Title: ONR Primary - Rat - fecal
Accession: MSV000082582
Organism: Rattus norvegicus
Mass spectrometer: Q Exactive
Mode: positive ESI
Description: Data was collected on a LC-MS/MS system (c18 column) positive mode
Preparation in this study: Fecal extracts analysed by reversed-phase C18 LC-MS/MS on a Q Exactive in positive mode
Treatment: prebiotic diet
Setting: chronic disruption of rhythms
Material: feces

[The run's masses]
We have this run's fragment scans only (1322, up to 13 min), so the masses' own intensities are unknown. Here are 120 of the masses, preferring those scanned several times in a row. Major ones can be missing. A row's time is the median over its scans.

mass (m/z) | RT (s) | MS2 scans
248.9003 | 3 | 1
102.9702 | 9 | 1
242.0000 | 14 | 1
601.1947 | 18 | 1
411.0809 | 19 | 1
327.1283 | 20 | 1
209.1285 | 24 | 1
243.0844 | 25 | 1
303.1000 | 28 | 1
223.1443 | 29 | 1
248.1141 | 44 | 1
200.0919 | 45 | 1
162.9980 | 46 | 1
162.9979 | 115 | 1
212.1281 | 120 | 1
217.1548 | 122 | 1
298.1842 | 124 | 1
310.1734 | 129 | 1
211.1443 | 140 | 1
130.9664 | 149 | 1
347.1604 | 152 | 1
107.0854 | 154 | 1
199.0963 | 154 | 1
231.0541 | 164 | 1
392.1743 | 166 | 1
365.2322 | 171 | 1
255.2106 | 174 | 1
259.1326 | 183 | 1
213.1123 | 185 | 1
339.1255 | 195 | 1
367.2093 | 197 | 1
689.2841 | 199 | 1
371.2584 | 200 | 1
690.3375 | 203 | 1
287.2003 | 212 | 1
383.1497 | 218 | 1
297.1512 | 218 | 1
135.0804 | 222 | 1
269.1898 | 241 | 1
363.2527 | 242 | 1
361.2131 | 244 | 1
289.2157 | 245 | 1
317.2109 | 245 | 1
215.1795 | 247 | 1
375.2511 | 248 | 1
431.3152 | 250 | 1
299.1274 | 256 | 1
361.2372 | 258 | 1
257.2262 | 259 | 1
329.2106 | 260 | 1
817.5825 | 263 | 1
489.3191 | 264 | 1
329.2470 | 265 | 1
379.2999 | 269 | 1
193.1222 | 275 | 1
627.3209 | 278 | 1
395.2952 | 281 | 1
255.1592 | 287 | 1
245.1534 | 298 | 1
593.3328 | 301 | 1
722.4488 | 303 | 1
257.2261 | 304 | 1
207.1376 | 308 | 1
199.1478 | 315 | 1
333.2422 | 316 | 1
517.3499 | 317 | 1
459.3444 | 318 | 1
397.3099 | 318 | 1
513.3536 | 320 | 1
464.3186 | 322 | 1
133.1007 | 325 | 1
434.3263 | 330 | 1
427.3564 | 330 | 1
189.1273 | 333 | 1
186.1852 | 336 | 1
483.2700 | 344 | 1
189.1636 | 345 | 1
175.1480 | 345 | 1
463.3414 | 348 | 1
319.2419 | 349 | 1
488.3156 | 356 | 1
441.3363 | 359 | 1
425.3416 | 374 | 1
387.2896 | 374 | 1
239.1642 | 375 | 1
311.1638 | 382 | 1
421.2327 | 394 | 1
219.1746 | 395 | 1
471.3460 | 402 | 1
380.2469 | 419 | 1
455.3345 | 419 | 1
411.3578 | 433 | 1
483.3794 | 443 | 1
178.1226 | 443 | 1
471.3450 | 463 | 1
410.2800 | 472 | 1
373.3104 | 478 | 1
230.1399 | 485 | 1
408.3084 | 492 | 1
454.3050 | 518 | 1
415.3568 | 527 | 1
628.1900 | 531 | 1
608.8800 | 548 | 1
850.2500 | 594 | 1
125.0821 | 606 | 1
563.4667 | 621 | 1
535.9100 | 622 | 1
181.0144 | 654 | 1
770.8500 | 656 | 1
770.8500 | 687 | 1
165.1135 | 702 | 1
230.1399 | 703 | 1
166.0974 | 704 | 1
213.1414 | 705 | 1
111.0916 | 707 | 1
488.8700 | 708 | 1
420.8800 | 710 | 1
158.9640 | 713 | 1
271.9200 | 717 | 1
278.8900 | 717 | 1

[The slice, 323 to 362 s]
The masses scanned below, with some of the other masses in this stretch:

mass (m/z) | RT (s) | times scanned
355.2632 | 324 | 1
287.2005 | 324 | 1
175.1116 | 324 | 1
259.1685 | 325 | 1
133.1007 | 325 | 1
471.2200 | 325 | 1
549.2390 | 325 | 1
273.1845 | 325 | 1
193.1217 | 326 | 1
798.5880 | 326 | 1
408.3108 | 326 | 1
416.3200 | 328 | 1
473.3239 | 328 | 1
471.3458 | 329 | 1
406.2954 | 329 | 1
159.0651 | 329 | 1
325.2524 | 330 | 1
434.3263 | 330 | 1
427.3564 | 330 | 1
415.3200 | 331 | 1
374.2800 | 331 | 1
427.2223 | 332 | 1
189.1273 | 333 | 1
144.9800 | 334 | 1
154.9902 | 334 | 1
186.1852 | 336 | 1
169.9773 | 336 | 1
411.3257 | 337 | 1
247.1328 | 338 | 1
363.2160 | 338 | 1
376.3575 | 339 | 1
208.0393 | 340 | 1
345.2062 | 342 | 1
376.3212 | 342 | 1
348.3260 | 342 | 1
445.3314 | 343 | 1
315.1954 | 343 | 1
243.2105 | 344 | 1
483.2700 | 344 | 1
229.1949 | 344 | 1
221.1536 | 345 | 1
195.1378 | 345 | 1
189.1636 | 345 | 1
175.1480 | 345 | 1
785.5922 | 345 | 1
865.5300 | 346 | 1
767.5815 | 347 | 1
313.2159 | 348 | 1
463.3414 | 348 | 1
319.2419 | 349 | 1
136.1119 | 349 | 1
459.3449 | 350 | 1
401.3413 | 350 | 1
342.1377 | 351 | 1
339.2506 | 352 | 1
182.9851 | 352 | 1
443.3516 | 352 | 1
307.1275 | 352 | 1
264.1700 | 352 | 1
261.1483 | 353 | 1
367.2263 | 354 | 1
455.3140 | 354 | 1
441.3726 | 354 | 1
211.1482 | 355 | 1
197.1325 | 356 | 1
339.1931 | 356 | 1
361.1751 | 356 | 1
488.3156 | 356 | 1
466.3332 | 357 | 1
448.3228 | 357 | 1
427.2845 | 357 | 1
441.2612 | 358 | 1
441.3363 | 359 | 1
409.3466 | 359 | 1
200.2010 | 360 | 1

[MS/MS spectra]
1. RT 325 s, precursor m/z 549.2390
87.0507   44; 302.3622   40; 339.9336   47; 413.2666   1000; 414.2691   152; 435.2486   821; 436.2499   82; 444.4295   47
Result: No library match. Tentative formulas, best first: C29H38N2NaO5S+ 0.13.

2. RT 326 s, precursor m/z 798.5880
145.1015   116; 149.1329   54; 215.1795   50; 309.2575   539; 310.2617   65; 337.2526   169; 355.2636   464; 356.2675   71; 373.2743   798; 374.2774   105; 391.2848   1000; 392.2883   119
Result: Likely 12-Ketolithocholic acid, CC(CCC(=O)O)C1CCC2C3CCC4CC(O)CCC4(C)C3CC(=O)C12C or a close isomer (C24H38O4, [2M+NH4]+). Confidence 0.76. Likely class: Steroids and steroid derivatives. Another ion of the same compound would help confirm this.
Fragment ions: 145.1015 C11H13+; 149.1329 C11H17+; 215.1795 C16H23+; 309.2575 C23H33+; 337.2526 C24H33O+; 355.2636 C24H35O2+; 373.2743 C24H37O3+; 391.2848 C24H39O4+

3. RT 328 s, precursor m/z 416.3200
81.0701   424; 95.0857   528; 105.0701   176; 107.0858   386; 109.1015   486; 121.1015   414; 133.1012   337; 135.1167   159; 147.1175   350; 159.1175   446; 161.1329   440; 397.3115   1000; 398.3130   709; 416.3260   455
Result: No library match. No formula scored well. By mass alone: 161.1329 C12H17+, 159.1175 C12H15+, 147.1175 C11H15+, 135.1167 C10H15+, 133.1012 C10H13+, 121.1015 C9H13+, 109.1015 C8H13+, 107.0858 C8H11+, 105.0701 C8H9+, 95.0857 C7H11+, 81.0701 C6H9+.

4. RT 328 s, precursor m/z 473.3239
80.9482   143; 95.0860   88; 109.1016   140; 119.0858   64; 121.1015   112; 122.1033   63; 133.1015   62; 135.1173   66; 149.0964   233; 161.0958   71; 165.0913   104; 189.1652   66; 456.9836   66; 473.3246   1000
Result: Tentatively trihydroxycholestanoic acid, CC(CCCC(C)C1CCC2C3C(O)CC4CC(O)CCC4(C)C3CC(O)C12C)C(=O)O (C27H46O5, [M+Na]+). Another ion of the same compound would help confirm this. Confidence 0.61.
Fragment ions: 95.0860 C7H11+; 109.1016 C8H13+; 119.0858 C9H11+; 121.1015 C9H13+; 133.1015 C10H13+; 135.1173 C10H15+; 149.0964 C10H13O+; 161.0958 C11H13O+; 165.0913 C10H13O2+; 473.3246 C27H46NaO5+ precursor

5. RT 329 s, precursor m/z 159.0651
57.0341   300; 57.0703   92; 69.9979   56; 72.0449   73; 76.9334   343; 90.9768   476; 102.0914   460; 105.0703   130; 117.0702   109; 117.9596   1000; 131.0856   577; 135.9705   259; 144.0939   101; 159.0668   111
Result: Likely inorganic or metal-containing ion. A better scan would help confirm this. Confidence 0.78.

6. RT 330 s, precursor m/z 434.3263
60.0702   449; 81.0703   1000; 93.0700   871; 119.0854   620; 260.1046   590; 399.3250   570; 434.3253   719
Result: Tentative composition C26H44NO4+. Confidence 0.86.
Fragment ions: 81.0703 C6H9+; 93.0700 C7H9+; 119.0854 C9H11+; 434.3253 C26H44NO4+ precursor

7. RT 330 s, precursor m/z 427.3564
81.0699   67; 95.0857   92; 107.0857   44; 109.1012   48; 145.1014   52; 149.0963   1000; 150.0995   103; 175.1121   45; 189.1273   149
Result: Ion C29H47O2+, likely [M+H]+ of C29H46O2; structure open. Confidence 0.84. Likely class: Prenol lipids.
Chance of each structure for C29H46O2 [M+H]+: 14% CC(C)=CCCC(C)=CCCC(C)CCCC1(C)CCc2c(C)c(O)c(C)c(C)c2O1; 9% CC(=CCCC1(C)CCc2c(C)cc(C)c(C)c2O1)CCC=C(C)CCCC(C)CO (in silico); 77% not listed
Fragment ions: 81.0699 C6H9+; 95.0857 C7H11+; 107.0857 C8H11+; 109.1012 C8H13+; 145.1014 C11H13+; 149.0963 C10H13O+; 175.1121 C12H15O+; 189.1273 C13H17O+

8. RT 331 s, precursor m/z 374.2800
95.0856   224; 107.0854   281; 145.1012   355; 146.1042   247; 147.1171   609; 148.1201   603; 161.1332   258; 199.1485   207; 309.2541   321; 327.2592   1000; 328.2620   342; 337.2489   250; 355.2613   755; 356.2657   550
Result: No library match. No formula scored well. By mass alone: 161.1332 C12H17+, 147.1171 C11H15+, 145.1012 C11H13+, 107.0854 C8H11+, 95.0856 C7H11+.

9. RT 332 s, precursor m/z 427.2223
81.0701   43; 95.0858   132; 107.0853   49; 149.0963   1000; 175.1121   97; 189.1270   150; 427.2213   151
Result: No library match. No formula scored well. By mass alone: 149.0963 C10H13O+, 95.0858 C7H11+.

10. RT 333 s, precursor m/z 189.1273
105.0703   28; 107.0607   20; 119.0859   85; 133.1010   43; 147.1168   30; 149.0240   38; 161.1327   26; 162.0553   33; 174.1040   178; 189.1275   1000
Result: Tentative composition C13H17O+. May be an in-source fragment. Confidence 0.81.
Fragment ions: 105.0703 C8H9+ (loss of C5H8O); 119.0859 C9H11+ (loss of C4H6O); 133.1010 C10H13+ (loss of C3H4O); 147.1168 C11H15+ (loss of C2H2O); 161.1327 C12H17+ (loss of CO); 174.1040 C12H14O+•; 189.1275 C13H17O+ precursor

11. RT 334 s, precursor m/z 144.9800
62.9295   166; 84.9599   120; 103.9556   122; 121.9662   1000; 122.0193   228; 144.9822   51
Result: Likely inorganic or metal-containing ion. Confidence 0.80.

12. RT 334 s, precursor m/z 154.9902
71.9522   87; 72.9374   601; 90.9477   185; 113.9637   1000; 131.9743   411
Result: Likely inorganic or metal-containing ion. Confidence 0.80.

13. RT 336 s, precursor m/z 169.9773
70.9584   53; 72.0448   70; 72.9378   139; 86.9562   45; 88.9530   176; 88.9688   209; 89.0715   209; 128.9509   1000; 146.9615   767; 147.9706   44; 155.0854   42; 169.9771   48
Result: Likely inorganic or metal-containing ion. Confidence 0.80.

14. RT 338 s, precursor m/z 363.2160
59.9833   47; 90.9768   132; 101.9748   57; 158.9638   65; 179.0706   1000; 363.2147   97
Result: Tentative composition C21H31O5+. Confidence 0.63.
Fragment ions: 179.0706 C10H11O3+; 363.2147 C21H31O5+ precursor

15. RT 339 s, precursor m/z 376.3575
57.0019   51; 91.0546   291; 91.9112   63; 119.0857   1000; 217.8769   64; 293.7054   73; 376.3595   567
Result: Tentative composition C25H46NO+. Confidence 0.89.
Fragment ions: 91.0546 C7H7+; 119.0857 C9H11+; 376.3595 C25H46NO+ precursor

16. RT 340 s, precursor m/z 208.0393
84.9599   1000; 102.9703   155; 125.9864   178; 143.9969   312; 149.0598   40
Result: Reads as calcium adduct ion (CaC7H10N3O2+). Confidence 0.80.

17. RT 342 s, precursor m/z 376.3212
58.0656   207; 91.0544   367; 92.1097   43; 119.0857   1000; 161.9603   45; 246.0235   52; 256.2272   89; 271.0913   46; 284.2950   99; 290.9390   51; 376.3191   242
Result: Ion C24H42NO2+, likely [M]+ of C24H42NO2; structure open. Confidence 0.78.
Chance of each structure for C24H42NO2 [M]+: 13% CCc1ccc(C[N+](C)(C)CCCCCCCCCCCCC(=O)O)cc1 (in silico); 87% not listed
Fragment ions: 58.0656 C3H8N+; 91.0544 C7H7+; 119.0857 C9H11+; 256.2272 C15H30NO2+; 284.2950 C18H38NO+ (loss of C6H4O); 376.3191 C24H42NO2+ precursor

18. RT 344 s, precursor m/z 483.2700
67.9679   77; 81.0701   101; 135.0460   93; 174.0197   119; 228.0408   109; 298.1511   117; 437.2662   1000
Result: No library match. No formula scored well. Neutral losses: CH2O2 to 437.2662. By mass alone: 81.0701 C6H9+.

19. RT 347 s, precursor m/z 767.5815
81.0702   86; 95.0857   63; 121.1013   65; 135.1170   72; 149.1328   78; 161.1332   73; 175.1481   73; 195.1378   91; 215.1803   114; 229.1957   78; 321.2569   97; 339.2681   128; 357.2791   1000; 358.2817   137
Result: Tentatively CC(CCC(=O)OC1CCC2(C)C(CCC3C2CC(O)C2(C)C(C(C)CCC(=O)O)CCC32)C1)C1CCC2C3CCC4CC(O)CCC4(C)C3CC(O)C12C or a related isomer (C48H78O7, [M+H]+). Confidence 0.51. Likely class: Steroids and steroid derivatives.
Fragment ions: 81.0702 C6H9+; 95.0857 C7H11+; 121.1013 C9H13+; 135.1170 C10H15+; 149.1328 C11H17+; 161.1332 C12H17+; 175.1481 C13H19+; 195.1378 C12H19O2+; 215.1803 C16H23+; 229.1957 C17H25+; 321.2569 C24H33+; 339.2681 C24H35O+; 357.2791 C24H37O2+

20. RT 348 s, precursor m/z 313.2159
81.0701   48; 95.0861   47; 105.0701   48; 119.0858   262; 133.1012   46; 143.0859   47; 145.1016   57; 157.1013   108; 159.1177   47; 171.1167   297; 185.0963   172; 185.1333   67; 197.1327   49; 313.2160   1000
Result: Tentative composition C21H29O2+. Confidence 0.81.
Fragment ions: 81.0701 C6H9+; 95.0861 C7H11+; 105.0701 C8H9+; 119.0858 C9H11+; 133.1012 C10H13+; 143.0859 C11H11+; 145.1016 C11H13+; 157.1013 C12H13+; 159.1177 C12H15+; 171.1167 C13H15+; 185.0963 C13H13O+; 185.1333 C14H17+; 197.1327 C15H17+; 313.2160 C21H29O2+ precursor

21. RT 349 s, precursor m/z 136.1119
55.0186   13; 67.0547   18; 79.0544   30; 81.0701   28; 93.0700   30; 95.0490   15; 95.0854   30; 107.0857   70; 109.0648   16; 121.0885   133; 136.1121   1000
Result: Composition C9H14N+; not identified further. Confidence 1.00.
Fragment ions: 67.0547 C5H7+ (loss of C4H7N); 79.0544 C6H7+ (loss of C3H7N); 81.0701 C6H9+ (loss of C3H5N); 93.0700 C7H9+ (loss of C2H5N); 95.0854 C7H11+ (loss of C2H3N); 107.0857 C8H11+ (loss of CH3N); 121.0885 C8H11N+•; 136.1121 C9H14N+ precursor

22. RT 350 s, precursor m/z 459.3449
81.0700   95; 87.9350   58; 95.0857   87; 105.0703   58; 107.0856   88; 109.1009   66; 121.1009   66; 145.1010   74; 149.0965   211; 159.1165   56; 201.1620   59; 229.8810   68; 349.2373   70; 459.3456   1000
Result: Tentative composition C29H47O4+. A better scan would help confirm this. Confidence 0.83.
Chance of each structure for C29H46O4 [M+H]+: 11% CC(C)CCCC(C)C1CCC2C3C(=O)C=C4CC(O)(CC(=O)O)CCC4(C)C3CCC12C; 89% not listed
Fragment ions: 81.0700 C6H9+; 95.0857 C7H11+; 105.0703 C8H9+; 107.0856 C8H11+; 109.1009 C8H13+; 121.1009 C9H13+; 145.1010 C11H13+; 149.0965 C10H13O+; 159.1165 C12H15+; 349.2373 C21H33O4+; 459.3456 C29H47O4+ precursor

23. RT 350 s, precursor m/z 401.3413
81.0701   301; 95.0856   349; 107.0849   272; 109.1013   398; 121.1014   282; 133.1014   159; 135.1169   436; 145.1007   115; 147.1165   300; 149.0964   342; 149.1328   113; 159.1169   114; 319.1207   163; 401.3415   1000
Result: Composition C27H45O2+; not identified further. Confidence 1.00.
Fragment ions: 81.0701 C6H9+; 95.0856 C7H11+; 107.0849 C8H11+; 109.1013 C8H13+; 121.1014 C9H13+; 133.1014 C10H13+; 135.1169 C10H15+; 145.1007 C11H13+; 147.1165 C11H15+; 149.0964 C10H13O+; 149.1328 C11H17+; 159.1169 C12H15+; 401.3415 C27H45O2+ precursor

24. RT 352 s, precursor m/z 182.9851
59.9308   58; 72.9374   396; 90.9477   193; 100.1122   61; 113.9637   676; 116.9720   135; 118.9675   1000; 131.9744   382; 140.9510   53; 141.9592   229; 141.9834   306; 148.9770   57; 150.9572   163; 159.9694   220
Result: Likely inorganic or metal-containing ion. Confidence 0.80.

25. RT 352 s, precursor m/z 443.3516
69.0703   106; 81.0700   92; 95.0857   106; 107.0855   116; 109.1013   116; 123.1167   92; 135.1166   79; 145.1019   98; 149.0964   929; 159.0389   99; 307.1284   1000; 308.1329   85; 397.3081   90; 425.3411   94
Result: Composition C29H47O3+; not identified further. A better scan would help confirm this. Confidence 0.97.
Chance of each structure for C29H46O3 [M+H]+: 31% 7-Oxocholesteryl acetate, CC(=O)OC1CCC2(C)C(=CC(=O)C3C2CCC2(C)C(C(C)CCCC(C)C)CCC32)C1; 3% 4beta-methylzymosterol-4alpha-carboxylate, CC(C)=CCCC(C)C1CCC2C3=C(CCC21C)C1(C)CCC(O)C(C)(C(=O)O)C1CC3; 66% not listed
Fragment ions: 69.0703 C5H9+; 81.0700 C6H9+; 95.0857 C7H11+; 107.0855 C8H11+; 109.1013 C8H13+; 123.1167 C9H15+; 135.1166 C10H15+; 145.1019 C11H13+; 149.0964 C10H13O+; 425.3411 C29H45O2+ (loss of H2O)

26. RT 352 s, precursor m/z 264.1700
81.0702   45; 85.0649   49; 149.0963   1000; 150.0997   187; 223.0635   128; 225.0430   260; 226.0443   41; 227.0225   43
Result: Likely siloxane background ion. Confidence 0.95.

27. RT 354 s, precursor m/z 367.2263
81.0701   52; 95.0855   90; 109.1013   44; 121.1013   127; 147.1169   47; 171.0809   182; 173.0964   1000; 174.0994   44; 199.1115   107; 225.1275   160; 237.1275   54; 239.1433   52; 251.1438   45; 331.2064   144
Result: Composition C24H31O3+; not identified further. Confidence 1.00. Likely class: Steroids and steroid derivatives.
Fragment ions: 81.0701 C6H9+; 95.0855 C7H11+; 109.1013 C8H13+; 121.1013 C9H13+; 147.1169 C11H15+; 171.0809 C12H11O+; 173.0964 C12H13O+; 199.1115 C14H15O+; 225.1275 C16H17O+; 237.1275 C17H17O+; 239.1433 C17H19O+; 251.1438 C18H19O+; 331.2064 C24H27O+ (loss of 2 H2O)

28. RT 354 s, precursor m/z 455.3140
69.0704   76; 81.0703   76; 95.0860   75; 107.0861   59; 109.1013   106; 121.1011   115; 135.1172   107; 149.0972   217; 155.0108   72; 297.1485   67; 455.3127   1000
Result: Tentative composition C27H44NaO4+. A better scan would help confirm this. Confidence 0.69.
Fragment ions: 69.0704 C5H9+; 81.0703 C6H9+; 95.0860 C7H11+; 107.0861 C8H11+; 109.1013 C8H13+; 121.1011 C9H13+; 135.1172 C10H15+; 149.0972 C10H13O+; 455.3127 C27H44NaO4+ precursor

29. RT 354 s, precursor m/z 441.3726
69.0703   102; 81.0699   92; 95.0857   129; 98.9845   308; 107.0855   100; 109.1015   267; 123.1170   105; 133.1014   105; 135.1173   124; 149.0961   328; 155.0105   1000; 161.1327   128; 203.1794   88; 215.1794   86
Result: Composition C30H49O2+; not identified further. A better scan would help confirm this. Confidence 0.97.
Fragment ions: 69.0703 C5H9+; 81.0699 C6H9+; 95.0857 C7H11+; 107.0855 C8H11+; 109.1015 C8H13+; 123.1170 C9H15+; 133.1014 C10H13+; 135.1173 C10H15+; 149.0961 C10H13O+; 161.1327 C12H17+; 203.1794 C15H23+; 215.1794 C16H23+

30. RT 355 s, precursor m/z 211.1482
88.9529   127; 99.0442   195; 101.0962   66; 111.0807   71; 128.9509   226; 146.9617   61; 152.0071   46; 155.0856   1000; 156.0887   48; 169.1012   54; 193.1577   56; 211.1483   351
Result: Composition C16H19+; not identified further. A better scan would help confirm this. Confidence 0.96.
Fragment ions: 155.0856 C12H11+ (loss of C4H8); 169.1012 C13H13+ (loss of C3H6); 211.1483 C16H19+ precursor

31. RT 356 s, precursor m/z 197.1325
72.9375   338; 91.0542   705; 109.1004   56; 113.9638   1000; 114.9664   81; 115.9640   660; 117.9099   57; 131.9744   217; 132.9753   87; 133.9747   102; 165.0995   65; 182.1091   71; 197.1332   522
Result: Tentative composition C15H17+. A better scan would help confirm this. Much of the strong signal is not assigned to this ion.

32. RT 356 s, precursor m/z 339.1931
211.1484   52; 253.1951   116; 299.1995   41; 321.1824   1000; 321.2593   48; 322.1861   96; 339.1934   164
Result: Ion C20H28NaO3+, likely [M+Na]+ of C20H28O3; structure open. Confidence 0.91.
Chance of each structure for C20H28O3 [M+Na]+: 46% CC(C)(O)c1ccc2c(c1)CCC1C(C)(C(=O)O)CCCC21C; 10% CC(C)c1ccc2c(c1)C(O)CC1C(C)(C(=O)O)CCCC21C; 44% not listed
Fragment ions: 211.1484 C16H19+; 253.1951 C19H25+ (loss of CH3NaO3); 321.1824 C20H26NaO2+ (loss of H2O); 339.1934 C20H28NaO3+ precursor

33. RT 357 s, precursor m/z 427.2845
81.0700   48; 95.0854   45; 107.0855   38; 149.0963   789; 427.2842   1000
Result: Tentative composition C27H39O4+. Confidence 0.73.
Fragment ions: 81.0700 C6H9+; 95.0854 C7H11+; 107.0855 C8H11+; 149.0963 C10H13O+; 427.2842 C27H39O4+ precursor

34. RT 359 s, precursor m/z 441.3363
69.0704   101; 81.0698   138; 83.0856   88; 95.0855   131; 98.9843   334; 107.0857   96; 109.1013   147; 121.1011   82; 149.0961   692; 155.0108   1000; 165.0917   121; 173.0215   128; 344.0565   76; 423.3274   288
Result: Composition C29H45O3+; not identified further. Confidence 0.98. Likely class: Prenol lipids. A better scan would help confirm this.
Fragment ions: 69.0704 C5H9+; 81.0698 C6H9+; 83.0856 C6H11+; 95.0855 C7H11+; 107.0857 C8H11+; 109.1013 C8H13+; 121.1011 C9H13+; 149.0961 C10H13O+; 165.0917 C10H13O2+; 423.3274 C29H43O2+ (loss of H2O)

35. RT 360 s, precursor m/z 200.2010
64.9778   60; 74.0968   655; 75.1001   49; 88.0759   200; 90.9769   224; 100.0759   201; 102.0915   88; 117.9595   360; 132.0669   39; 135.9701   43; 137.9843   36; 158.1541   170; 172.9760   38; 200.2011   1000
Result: Ion C12H26NO+, likely [M+H]+ of C12H25NO; structure open. Confidence 0.96.
Chance of each structure for C12H25NO [M+H]+: 34% N,N-diethyloctanamide, CCCCCCCC(=O)N(CC)CC; 8% N-methyl-N-propyloctanamide, CCCCCCCC(=O)N(C)CCC; 3% Dodecanamide, CCCCCCCCCCCC(N)=O; 55% not listed
Fragment ions: 74.0968 C4H12N+; 88.0759 C4H10NO+; 100.0759 C5H10NO+; 102.0915 C5H12NO+ (loss of C7H14); 158.1541 C9H20NO+ (loss of C3H6); 200.2011 C12H26NO+ precursor

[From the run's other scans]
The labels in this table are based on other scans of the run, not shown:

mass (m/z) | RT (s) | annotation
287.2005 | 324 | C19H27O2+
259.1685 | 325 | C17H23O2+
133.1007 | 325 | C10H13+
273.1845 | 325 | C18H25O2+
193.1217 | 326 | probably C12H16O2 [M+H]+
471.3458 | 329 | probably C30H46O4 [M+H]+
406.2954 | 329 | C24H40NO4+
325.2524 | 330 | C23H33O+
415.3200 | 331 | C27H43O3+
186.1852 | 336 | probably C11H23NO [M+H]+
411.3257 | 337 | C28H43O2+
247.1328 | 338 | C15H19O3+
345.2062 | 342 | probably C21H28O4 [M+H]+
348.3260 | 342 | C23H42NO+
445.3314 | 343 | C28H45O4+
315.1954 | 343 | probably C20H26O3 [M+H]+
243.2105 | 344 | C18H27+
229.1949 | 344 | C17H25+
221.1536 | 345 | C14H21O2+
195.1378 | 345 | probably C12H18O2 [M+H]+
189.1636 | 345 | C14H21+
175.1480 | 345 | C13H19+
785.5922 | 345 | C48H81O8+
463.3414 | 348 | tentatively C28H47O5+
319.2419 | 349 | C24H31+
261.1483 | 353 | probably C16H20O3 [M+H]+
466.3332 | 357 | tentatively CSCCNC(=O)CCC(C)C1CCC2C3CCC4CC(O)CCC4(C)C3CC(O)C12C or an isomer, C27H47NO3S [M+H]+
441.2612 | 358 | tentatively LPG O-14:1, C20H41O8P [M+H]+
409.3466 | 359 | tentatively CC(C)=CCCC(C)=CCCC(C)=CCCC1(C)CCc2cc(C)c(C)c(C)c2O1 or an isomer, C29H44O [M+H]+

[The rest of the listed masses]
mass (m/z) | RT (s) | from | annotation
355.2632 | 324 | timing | probably [M+H-2H2O]+ of the molecule that gives 798.5880 (likely 12-Ketolithocholic acid or an isomer)
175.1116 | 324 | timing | probably [M+H-H2O]+ of the molecule that gives 193.1217 (C12H16O2)
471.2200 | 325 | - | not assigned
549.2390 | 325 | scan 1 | not assigned
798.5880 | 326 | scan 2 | likely 12-Ketolithocholic acid or an isomer, C24H38O4 [2M+NH4]+
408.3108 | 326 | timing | probably [M+NH4]+ of the molecule that gives 798.5880 (likely 12-Ketolithocholic acid or an isomer)
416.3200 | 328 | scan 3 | not assigned
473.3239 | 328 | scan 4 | tentatively trihydroxycholestanoic acid, C27H46O5 [M+Na]+
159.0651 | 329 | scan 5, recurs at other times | probably an inorganic or metal-containing ion (perhaps background, or a peak's tail)
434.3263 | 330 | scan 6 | tentatively C26H44NO4+
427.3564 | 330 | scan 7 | probably C29H46O2 [M+H]+
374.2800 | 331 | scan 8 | not assigned
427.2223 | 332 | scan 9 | not assigned
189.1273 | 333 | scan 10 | tentatively C13H17O+
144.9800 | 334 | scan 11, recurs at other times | probably an inorganic or metal-containing ion (perhaps background, or a peak's tail)
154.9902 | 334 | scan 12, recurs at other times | probably an inorganic or metal-containing ion (perhaps background, or a peak's tail)
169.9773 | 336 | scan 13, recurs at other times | probably an inorganic or metal-containing ion (perhaps background, or a peak's tail)
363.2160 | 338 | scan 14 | tentatively C21H31O5+
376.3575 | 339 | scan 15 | tentatively C25H46NO+
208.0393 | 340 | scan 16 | probably a calcium adduct ion
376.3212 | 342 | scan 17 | probably C24H42NO2 [M]+
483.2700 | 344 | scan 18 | not assigned
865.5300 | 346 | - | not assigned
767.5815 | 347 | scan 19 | tentatively CC(CCC(=O)OC1CCC2(C)C(CCC3C2CC(O)C2(C)C(C(C)CCC(=O)O)CCC32)C1)C1CCC2C3CCC4CC(O)CCC4(C)C3CC(O)C12C or an isomer, C48H78O7 [M+H]+
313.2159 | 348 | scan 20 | tentatively C21H29O2+
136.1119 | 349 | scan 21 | C9H14N+
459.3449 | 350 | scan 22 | tentatively C29H47O4+
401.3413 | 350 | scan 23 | C27H45O2+
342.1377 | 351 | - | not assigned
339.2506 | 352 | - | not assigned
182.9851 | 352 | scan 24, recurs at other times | probably an inorganic or metal-containing ion (perhaps background, or a peak's tail)
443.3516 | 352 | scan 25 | probably C29H47O3+
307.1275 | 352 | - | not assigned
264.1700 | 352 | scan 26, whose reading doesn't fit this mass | not assigned
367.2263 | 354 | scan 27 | C24H31O3+
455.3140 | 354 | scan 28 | tentatively C27H44NaO4+
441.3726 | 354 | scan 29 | probably C30H49O2+
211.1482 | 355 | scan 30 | probably C16H19+
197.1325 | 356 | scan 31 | tentatively C15H17+ (the spectrum may be mixed)
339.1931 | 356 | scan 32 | probably C20H28O3 [M+Na]+
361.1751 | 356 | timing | probably [M+2Na-H]+ of the molecule that gives 339.1931 (C20H28O3)
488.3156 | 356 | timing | probably [M+Na]+ of the molecule that gives 466.3332 (C27H47NO3S)
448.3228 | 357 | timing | probably [M+H-H2O]+ of the molecule that gives 466.3332 (C27H47NO3S)
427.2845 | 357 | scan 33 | tentatively C27H39O4+
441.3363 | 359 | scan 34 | probably C29H45O3+
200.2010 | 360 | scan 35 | probably C12H25NO [M+H]+

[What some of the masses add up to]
- At 326 s, 2 masses probably come from one molecule, C12H16O2: 193.1217 [M+H]+ and 175.1116 [M+H-H2O]+.
- At 326 s, 3 masses probably come from one molecule, likely 12-Ketolithocholic acid or an isomer (C24H38O4): 798.5880 [2M+NH4]+, 408.3108 [M+NH4]+ and 355.2632 [M+H-2H2O]+.
- At 356 s, 2 masses probably come from one molecule, C20H28O3: 339.1931 [M+Na]+ and 361.1751 [M+2Na-H]+.
- At 357 s, 3 masses probably come from one molecule, tentatively CSCCNC(=O)CCC(C)C1CCC2C3CCC4CC(O)CCC4(C)C3CC(O)C12C or an isomer (C27H47NO3S): 466.3332 [M+H]+, 488.3156 [M+Na]+ and 448.3228 [M+H-H2O]+.